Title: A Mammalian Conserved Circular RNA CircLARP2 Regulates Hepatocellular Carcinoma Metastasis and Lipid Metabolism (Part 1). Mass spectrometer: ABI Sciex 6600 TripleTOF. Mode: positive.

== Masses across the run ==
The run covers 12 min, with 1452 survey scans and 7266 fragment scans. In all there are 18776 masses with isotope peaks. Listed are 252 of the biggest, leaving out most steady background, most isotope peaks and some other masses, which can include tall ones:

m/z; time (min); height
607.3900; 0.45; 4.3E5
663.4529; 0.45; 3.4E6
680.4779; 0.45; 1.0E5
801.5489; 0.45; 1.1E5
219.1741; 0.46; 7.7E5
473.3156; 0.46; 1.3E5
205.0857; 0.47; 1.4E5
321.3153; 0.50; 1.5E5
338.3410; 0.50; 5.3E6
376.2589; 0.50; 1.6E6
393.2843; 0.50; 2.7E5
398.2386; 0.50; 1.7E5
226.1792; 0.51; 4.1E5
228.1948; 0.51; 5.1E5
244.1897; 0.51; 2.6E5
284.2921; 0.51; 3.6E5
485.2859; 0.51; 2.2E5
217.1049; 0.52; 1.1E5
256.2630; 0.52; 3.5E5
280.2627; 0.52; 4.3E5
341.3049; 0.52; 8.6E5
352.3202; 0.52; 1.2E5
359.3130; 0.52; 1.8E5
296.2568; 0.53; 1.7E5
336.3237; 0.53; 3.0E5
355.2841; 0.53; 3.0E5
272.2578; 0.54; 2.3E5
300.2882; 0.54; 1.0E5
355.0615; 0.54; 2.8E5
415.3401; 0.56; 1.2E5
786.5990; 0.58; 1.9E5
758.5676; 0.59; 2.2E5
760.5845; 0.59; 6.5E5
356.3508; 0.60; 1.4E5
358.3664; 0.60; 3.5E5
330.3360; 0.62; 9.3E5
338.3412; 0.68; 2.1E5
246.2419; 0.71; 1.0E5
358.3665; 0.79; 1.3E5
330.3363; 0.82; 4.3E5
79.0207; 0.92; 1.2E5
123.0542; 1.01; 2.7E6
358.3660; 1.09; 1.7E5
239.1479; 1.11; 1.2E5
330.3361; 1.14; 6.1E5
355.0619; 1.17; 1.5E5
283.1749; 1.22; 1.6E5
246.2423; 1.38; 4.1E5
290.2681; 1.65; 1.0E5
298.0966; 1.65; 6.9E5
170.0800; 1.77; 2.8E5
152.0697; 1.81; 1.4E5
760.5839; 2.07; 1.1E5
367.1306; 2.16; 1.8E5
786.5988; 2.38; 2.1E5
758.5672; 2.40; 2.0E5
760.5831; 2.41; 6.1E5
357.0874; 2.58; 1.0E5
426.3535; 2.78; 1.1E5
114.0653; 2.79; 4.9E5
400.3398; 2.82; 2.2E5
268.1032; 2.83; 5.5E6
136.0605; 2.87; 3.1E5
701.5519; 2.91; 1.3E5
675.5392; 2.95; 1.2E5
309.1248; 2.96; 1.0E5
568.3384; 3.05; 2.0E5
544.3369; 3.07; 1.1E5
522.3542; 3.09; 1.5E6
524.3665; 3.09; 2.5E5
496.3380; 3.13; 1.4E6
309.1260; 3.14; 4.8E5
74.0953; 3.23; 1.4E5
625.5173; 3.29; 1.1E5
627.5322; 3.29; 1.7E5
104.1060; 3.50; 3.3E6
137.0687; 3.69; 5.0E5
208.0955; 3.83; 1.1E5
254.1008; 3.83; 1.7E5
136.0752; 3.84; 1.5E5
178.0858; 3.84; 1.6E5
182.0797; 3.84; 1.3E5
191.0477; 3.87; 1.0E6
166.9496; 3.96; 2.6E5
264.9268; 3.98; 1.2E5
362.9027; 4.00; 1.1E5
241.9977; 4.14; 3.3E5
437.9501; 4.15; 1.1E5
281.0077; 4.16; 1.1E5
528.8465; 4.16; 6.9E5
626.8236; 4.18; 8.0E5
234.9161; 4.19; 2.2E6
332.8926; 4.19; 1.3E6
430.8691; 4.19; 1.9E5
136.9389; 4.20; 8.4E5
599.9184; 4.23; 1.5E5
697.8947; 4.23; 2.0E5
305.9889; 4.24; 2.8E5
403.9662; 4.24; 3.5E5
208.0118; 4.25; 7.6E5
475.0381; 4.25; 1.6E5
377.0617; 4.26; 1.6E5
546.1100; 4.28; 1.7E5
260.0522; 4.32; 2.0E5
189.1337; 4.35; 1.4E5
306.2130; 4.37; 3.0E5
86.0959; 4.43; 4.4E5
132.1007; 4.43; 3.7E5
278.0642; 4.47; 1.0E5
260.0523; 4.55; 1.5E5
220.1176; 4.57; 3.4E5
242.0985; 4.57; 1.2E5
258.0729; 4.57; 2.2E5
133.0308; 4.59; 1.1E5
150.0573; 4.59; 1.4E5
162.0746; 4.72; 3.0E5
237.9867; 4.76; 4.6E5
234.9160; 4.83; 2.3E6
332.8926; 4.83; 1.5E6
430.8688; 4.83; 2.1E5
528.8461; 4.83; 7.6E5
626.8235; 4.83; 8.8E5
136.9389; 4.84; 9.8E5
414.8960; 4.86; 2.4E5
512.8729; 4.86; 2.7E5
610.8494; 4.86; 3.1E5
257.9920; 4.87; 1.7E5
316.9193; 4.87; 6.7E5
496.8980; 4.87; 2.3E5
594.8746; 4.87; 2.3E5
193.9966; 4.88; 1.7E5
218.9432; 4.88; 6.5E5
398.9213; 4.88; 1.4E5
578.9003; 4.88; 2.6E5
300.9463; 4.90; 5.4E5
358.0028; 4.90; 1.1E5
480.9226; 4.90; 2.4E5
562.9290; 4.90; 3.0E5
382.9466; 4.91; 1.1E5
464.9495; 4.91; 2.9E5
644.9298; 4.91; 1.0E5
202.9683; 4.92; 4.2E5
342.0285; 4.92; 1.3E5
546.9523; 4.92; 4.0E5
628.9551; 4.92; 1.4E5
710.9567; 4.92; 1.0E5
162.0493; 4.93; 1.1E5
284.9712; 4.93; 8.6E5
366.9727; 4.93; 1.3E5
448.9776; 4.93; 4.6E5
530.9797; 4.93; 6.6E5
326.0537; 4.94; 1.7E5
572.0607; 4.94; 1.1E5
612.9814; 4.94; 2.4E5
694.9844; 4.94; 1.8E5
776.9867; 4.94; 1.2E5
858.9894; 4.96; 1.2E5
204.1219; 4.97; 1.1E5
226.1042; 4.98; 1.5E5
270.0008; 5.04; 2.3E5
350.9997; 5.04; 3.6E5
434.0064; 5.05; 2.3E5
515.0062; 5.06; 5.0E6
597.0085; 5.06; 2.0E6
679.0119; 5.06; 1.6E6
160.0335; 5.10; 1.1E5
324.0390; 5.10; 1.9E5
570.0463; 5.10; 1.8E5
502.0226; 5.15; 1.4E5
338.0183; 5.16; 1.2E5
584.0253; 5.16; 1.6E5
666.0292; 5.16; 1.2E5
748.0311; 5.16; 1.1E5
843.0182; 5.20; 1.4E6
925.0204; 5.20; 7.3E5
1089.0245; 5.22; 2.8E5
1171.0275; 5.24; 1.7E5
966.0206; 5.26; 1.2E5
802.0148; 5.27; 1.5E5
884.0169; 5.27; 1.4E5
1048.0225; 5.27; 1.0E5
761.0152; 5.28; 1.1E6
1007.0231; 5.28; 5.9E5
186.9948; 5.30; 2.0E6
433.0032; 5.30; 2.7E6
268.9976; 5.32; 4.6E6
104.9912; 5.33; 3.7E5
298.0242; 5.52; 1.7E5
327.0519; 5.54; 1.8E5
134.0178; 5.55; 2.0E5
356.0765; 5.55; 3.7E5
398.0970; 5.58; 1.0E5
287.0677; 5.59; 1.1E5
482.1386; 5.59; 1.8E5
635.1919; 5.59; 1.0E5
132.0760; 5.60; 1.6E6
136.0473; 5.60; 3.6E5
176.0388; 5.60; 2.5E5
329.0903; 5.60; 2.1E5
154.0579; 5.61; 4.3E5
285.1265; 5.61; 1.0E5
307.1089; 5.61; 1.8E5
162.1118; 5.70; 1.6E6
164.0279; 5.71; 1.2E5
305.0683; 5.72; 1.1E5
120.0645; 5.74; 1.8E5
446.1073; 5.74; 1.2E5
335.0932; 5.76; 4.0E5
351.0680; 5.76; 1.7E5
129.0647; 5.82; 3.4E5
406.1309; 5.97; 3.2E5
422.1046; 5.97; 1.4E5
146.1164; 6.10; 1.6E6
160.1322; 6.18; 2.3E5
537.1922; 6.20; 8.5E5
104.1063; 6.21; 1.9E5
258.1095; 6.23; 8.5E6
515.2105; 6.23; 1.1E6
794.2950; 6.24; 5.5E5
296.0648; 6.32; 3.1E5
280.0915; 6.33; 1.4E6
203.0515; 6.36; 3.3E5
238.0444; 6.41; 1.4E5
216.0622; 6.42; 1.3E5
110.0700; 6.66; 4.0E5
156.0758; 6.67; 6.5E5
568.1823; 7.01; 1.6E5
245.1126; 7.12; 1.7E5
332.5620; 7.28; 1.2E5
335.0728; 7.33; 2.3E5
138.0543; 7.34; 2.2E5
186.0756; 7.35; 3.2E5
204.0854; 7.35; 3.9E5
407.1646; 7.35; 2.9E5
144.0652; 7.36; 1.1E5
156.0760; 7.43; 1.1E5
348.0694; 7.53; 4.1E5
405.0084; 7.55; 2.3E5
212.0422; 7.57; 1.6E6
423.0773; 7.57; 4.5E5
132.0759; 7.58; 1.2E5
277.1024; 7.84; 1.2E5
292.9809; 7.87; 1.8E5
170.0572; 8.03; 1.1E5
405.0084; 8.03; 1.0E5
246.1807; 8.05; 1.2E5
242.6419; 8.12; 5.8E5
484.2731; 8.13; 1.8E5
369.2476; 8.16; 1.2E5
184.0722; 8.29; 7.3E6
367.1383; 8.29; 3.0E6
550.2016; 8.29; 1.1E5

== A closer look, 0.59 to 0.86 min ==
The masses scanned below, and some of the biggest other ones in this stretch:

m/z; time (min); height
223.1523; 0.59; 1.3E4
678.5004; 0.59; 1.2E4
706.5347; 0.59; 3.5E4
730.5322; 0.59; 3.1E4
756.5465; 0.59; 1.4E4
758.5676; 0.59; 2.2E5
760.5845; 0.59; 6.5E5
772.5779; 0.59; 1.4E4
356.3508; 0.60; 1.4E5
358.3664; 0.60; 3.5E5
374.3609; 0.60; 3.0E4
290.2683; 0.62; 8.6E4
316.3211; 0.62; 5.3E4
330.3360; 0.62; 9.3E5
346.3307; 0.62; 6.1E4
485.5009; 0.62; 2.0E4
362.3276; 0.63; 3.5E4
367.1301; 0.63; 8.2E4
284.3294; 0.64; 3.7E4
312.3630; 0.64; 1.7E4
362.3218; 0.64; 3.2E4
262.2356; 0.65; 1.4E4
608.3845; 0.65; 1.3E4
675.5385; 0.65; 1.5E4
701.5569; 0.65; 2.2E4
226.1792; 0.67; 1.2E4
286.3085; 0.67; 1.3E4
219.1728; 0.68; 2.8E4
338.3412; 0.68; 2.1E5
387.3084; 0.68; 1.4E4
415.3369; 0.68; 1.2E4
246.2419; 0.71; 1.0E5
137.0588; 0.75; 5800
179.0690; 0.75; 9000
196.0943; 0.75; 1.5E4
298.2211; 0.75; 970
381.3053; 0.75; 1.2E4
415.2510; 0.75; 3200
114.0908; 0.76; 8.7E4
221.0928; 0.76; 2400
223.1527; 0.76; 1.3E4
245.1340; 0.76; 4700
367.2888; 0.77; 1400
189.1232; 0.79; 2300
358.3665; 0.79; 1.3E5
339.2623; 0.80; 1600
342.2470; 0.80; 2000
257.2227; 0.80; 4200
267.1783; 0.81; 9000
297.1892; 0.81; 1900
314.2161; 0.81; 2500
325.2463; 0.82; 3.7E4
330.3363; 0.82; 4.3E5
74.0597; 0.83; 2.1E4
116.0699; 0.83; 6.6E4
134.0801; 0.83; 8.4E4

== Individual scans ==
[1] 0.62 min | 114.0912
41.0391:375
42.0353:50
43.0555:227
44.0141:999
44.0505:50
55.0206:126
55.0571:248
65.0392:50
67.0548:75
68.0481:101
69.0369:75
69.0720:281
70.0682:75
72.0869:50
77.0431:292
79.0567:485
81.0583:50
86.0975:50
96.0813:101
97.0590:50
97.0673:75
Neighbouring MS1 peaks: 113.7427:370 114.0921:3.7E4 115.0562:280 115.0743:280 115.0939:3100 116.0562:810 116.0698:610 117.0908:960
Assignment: C6H11NO, seen as [M+H]+. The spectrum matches Caprolactam, O=C1CCCCCN1 (MSI level 2). Belongs to Lactams.
Annotated peaks: 96.0813 = C6H10N+ (loss of H2O) | 86.0975 = C5H12N+ (loss of CO) | 68.0481 = C4H6N+ (loss of C2H6O) | 67.0548 = C5H7+ (loss of CH5NO) | 44.0141 = CH2NO+ (loss of C5H10) | 43.0555 = C3H7+ (loss of C3H5NO) | 42.0353 = C2H4N+ (loss of C4H8O) | 41.0391 = C3H5+ (loss of C3H7NO)

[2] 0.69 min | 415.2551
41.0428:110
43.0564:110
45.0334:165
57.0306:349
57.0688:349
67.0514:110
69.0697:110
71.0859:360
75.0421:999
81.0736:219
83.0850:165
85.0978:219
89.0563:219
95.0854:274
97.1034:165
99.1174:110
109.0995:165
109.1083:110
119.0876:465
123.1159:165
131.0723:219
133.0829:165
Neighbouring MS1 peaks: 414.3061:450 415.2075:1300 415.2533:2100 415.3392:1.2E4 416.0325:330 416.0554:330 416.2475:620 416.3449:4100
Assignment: Ion formula probably C18H39O10+. This ion alone may not settle the call. Much of the strong signal is not assigned to this ion. The spectrum may be mixed.

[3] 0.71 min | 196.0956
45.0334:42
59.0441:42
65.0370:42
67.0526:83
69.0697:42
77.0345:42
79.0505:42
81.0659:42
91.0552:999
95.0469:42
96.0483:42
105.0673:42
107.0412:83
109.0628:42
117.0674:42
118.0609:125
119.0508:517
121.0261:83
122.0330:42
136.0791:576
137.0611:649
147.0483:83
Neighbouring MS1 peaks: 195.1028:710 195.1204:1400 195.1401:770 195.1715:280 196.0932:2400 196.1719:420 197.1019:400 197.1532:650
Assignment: Composition C10H14NO3+; not identified further. Class: Carboxylic acids and derivatives. This scan alone may not settle the call.
Annotated peaks: 137.0611 = C8H9O2+ (loss of C2H5NO) | 91.0552 = C7H7+ (loss of C3H7NO3) | 69.0697 = C5H9+ (loss of C5H5NO3) | 65.0370 = C5H5+ (loss of C5H9NO3) | 45.0334 = C2H5O+ (loss of C8H9NO2)

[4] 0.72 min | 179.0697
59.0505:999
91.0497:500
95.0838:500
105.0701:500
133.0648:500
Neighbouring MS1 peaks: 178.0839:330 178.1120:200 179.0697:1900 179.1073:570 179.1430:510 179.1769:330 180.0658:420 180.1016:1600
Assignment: Likely formula C10H10O3 ([M+H]+, ion C10H11O3+).
Ranked candidates: 2-Oxo-4-phenylbutyric acid, O=C(O)C(=O)CCc1ccccc1 as [M+H]+ (41%) | 4-oxatricyclo[5.2.2.02,6]undec-2(6)-ene-3,5-dione, O=C1OC(=O)C2=C1C1CCC2CC1 as [M+H]+ (6%) | CC=C1COC(O)C2=C1CCOC2=O as [M+H-H2O]+ (4%) | other (49%)
Annotated peaks: 133.0648 = C9H9O+ (loss of CH2O2) | 105.0701 = C8H9+ (loss of C2H2O3) | 59.0505 = C3H7O+ (loss of C7H4O2)

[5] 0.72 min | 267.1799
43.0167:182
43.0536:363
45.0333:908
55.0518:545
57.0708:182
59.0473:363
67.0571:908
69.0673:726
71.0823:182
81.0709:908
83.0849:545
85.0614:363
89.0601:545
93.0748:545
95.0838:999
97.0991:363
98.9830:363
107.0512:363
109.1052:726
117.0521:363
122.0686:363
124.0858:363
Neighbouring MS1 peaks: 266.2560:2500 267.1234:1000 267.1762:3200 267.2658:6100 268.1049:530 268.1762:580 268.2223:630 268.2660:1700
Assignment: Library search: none. No formula scored well. Fragments with one fitting formula: 89.0601 C4H9O2+, 81.0709 C6H9+, 57.0708 C4H9+, 45.0333 C2H5O+, 43.0536 C3H7+, 43.0167 C2H3O+. Commonly read as 89.0601 (polyethylene glycol unit), though other structures fit.

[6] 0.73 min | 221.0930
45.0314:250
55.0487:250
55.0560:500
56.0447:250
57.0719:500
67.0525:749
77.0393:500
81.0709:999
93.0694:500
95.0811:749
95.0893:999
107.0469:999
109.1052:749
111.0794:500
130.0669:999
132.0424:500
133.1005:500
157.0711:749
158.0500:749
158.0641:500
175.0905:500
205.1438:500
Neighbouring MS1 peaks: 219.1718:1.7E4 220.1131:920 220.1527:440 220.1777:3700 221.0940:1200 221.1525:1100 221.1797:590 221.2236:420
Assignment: Composition C11H13N2O3+; not identified further. This scan alone may not settle the call. Much of the strong signal is not assigned to this ion. The spectrum may be mixed.

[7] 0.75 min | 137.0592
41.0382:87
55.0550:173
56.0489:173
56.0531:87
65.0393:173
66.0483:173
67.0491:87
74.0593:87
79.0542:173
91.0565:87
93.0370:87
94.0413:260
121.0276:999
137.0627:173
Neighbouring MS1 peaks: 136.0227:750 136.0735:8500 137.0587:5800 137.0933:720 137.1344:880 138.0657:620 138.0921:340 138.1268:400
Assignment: Composition C8H9O2+; not identified further. Possibly formed in the source.
Annotated peaks: 121.0276 = C7H5O2+ (loss of CH4) | 79.0542 = C6H7+ (loss of C2H2O2) | 65.0393 = C5H5+ (loss of C3H4O2) | 55.0550 = C4H7+ (loss of C4H2O2) | 41.0382 = C3H5+ (loss of C5H4O2)

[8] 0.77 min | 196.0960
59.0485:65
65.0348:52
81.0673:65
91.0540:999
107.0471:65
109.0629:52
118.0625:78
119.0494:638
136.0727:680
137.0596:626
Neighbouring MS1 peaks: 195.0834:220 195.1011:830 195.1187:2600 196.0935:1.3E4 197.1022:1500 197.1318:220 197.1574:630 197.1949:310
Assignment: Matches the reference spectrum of Tyrosine methyl ester. Formula C10H13NO3, ion [M+H]+, structure COC(=O)C(N)Cc1ccc(O)cc1. Stereochemistry is not determined. (Organic acids and derivatives > Carboxylic acids and derivatives).
Annotated peaks: 137.0596 = C8H9O2+ (loss of C2H5NO) | 119.0494 = C8H7O+ (loss of C2H7NO2) | 91.0540 = C7H7+ benzyl/tropylium

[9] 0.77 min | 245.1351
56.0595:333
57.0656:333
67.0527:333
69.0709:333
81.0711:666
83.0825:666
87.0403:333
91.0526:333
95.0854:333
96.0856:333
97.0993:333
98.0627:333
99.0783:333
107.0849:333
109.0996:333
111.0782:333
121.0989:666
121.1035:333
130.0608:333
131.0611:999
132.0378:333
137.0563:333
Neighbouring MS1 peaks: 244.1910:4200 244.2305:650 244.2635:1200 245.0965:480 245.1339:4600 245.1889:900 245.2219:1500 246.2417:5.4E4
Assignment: Ion formula probably C10H22NaO5+. This ion alone may not settle the call.

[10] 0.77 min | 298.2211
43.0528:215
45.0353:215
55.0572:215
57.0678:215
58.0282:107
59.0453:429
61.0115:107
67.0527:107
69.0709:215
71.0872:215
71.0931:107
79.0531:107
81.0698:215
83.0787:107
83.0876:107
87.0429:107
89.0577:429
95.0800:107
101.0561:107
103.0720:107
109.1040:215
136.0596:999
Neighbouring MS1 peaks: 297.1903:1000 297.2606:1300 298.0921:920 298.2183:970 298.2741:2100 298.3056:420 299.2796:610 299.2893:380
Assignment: Ion formula probably C13H32NO6+. This spectrum alone may not be enough to confirm it. Much of the strong signal is not assigned to this ion. The spectrum may be mixed.

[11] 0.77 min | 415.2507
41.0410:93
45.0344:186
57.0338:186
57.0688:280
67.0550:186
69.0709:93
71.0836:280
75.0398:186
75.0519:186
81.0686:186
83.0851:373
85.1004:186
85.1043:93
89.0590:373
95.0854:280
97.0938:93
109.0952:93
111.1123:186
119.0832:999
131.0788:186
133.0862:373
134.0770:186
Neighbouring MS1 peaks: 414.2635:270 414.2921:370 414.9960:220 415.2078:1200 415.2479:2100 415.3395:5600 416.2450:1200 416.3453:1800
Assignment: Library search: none. No formula scored well. Fragments with one fitting formula: 95.0854 C7H11+, 89.0590 C4H9O2+, 85.1004 C6H13+, 83.0851 C6H11+, 69.0709 C5H9+, 67.0550 C5H7+, 57.0688 C4H9+, 57.0338 C3H5O+, 45.0344 C2H5O+. Commonly read as 89.0590 (polyethylene glycol unit), though other structures fit. The spectrum may be mixed.

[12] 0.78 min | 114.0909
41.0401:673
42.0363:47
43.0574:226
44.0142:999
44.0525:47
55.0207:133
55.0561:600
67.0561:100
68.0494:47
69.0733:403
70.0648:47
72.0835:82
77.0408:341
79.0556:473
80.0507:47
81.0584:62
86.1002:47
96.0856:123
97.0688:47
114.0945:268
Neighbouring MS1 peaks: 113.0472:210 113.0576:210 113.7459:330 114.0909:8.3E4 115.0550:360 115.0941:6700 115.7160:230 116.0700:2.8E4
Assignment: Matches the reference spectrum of Caprolactam. Formula C6H11NO, ion [M+H]+, structure C1CCCCC(=O)N1. Belongs to Organoheterocyclic compounds > Lactams.
Annotated peaks: 80.0507 = C5H6N+ | 79.0556 = C6H7+ (loss of H2O + NH3) | 68.0494 = C4H6N+ (loss of C2H6O) | 44.0142 = CH2NO+ (loss of C5H10)

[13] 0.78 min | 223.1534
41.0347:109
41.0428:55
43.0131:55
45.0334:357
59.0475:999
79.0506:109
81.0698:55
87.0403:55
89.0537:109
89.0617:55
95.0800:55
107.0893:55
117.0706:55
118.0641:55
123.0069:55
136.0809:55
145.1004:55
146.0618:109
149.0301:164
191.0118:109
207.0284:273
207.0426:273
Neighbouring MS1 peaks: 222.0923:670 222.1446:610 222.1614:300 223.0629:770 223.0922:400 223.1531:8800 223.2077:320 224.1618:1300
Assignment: Likely formula C10H22O5 ([M+H]+, ion C10H23O5+). Much of the strong signal is not assigned to this ion.

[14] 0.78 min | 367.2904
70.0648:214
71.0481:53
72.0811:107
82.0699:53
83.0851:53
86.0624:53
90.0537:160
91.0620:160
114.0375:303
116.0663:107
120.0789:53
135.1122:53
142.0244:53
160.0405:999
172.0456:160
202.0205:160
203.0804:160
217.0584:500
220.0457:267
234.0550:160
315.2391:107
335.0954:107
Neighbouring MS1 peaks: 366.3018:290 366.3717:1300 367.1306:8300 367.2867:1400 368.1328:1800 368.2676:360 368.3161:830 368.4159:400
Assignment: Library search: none. No formula scored well. Fragments with one fitting formula: 90.0537 C3H8NO2+, 83.0851 C6H11+, 72.0811 C4H10N+, 70.0648 C4H8N+. Commonly read as 70.0648 (proline immonium), though other structures fit. The spectrum may be mixed.

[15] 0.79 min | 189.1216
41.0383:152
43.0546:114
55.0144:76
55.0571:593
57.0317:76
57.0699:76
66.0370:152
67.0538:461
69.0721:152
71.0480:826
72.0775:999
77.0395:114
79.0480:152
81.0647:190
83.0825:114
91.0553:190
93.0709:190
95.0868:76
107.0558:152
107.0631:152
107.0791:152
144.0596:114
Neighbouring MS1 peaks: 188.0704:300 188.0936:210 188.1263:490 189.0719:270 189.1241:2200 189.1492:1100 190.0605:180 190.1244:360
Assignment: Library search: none. No formula scored well. Fragments with one fitting formula: 57.0699 C4H9+, 41.0383 C3H5+.

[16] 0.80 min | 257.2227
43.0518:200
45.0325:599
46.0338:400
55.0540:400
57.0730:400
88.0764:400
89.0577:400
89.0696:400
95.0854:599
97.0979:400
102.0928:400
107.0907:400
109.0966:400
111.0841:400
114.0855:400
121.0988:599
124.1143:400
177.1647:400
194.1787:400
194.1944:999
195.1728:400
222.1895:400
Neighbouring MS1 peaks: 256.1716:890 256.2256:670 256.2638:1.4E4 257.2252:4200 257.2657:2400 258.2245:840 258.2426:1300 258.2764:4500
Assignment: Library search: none. No formula scored well. Fragments with one fitting formula: 102.0928 C5H12NO+, 95.0854 C7H11+, 89.0696 C3H9N2O+, 88.0764 C4H10NO+, 55.0540 C4H7+, 45.0325 C2H5O+.

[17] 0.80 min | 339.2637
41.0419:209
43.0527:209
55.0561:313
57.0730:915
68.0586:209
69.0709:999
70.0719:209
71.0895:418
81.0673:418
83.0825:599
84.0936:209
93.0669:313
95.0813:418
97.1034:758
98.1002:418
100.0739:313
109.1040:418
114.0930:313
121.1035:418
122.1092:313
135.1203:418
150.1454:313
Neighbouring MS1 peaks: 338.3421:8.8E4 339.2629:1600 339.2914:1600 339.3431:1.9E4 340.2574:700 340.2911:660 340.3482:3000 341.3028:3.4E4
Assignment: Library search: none. No formula scored well. Fragments with one fitting formula: 69.0709 C5H9+, 43.0527 C3H7+. The spectrum may be mixed.

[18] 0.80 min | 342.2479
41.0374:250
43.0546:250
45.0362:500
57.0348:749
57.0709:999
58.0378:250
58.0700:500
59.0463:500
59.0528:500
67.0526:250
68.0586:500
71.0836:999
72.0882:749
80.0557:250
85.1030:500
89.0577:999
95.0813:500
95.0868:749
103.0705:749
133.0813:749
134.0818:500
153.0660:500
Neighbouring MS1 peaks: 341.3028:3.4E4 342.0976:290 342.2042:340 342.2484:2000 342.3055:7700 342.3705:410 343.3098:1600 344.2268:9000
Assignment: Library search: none. No formula scored well. Fragments with one fitting formula: 95.0868 C7H11+, 57.0709 C4H9+, 57.0348 C3H5O+, 43.0546 C3H7+, 41.0374 C3H5+. The spectrum may be mixed.

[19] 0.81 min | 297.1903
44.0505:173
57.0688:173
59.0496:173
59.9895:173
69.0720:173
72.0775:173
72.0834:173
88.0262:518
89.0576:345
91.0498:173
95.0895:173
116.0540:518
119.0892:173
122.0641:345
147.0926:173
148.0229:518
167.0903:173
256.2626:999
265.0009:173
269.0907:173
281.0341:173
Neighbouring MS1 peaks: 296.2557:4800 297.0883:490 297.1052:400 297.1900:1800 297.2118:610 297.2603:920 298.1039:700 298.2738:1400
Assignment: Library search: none. No formula scored well. Fragments with one fitting formula: 59.0496 C3H7O+, 57.0688 C4H9+, 44.0505 C2H6N+. The spectrum may be mixed.

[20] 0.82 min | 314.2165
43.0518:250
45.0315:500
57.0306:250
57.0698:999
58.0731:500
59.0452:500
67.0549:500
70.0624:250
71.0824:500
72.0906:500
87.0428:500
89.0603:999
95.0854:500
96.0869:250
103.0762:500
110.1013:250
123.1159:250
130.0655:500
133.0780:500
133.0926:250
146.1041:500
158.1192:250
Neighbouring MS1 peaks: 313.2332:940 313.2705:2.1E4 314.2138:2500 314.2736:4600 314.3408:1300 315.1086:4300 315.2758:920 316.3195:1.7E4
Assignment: Ion formula probably C13H32NO7+. This spectrum alone may not be enough to confirm it. The spectrum may be mixed.

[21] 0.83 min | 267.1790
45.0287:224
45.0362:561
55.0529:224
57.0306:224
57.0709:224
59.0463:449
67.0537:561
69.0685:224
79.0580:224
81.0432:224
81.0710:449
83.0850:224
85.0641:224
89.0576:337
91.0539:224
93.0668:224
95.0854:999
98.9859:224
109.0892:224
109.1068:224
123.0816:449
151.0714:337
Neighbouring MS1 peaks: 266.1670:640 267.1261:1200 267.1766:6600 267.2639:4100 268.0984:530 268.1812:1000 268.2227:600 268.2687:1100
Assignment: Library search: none. No formula scored well. Fragments with one fitting formula: 123.0816 C8H11O+, 95.0854 C7H11+, 83.0850 C6H11+, 81.0710 C6H9+, 69.0685 C5H9+, 57.0709 C4H9+, 55.0529 C4H7+.

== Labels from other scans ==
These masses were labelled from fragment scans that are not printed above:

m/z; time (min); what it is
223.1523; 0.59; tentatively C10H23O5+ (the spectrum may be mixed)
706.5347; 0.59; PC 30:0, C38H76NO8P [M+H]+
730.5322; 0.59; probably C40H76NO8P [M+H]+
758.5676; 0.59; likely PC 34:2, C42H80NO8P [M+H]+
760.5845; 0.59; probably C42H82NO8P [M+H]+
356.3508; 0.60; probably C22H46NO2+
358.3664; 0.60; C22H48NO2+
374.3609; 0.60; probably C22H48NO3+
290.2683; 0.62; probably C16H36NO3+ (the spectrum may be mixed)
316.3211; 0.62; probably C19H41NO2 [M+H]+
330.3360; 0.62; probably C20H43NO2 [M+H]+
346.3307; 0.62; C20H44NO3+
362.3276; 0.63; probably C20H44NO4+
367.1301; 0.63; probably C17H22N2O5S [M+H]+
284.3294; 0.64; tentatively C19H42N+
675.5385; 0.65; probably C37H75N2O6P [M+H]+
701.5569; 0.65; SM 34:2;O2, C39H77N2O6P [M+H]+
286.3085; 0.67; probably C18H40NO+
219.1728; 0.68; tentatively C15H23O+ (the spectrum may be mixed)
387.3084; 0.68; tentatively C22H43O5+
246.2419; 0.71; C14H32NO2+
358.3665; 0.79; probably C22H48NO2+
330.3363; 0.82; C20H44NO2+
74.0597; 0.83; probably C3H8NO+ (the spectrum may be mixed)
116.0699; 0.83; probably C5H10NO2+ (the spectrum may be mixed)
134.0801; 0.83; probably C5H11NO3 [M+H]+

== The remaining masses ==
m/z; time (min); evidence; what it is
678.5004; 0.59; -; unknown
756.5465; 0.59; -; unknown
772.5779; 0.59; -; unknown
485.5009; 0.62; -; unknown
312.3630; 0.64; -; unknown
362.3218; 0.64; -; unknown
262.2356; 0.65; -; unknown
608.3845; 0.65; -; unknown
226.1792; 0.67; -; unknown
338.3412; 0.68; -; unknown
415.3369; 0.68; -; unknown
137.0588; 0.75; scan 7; C8H9O2+
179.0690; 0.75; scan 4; probably C10H10O3 [M+H]+
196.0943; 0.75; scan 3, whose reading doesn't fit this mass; unknown
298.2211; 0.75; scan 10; tentatively C13H32NO6+ (the spectrum may be mixed)
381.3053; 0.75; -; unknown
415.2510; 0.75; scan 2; tentatively C18H39O10+ (the spectrum may be mixed)
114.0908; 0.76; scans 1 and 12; putatively Caprolactam, C6H11NO [M+H]+, usually a lab contaminant
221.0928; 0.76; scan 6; probably C11H13N2O3+ (the spectrum may be mixed)
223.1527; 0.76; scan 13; probably C10H22O5 [M+H]+ (the spectrum may be mixed)
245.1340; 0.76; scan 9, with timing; probably [M+Na]+ of the molecule that gives 223.1527 (C10H22O5)
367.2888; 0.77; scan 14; unknown
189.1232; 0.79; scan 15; unknown
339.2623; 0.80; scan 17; unknown
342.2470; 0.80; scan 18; unknown
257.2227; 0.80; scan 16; unknown
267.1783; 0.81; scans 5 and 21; unknown
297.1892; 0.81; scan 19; unknown
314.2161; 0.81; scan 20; tentatively C13H32NO7+ (the spectrum may be mixed)
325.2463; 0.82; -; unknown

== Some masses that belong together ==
- At 0.76 min, 2 masses probably come from one molecule, C10H22O5: 223.1527 [M+H]+ and 245.1340 [M+Na]+.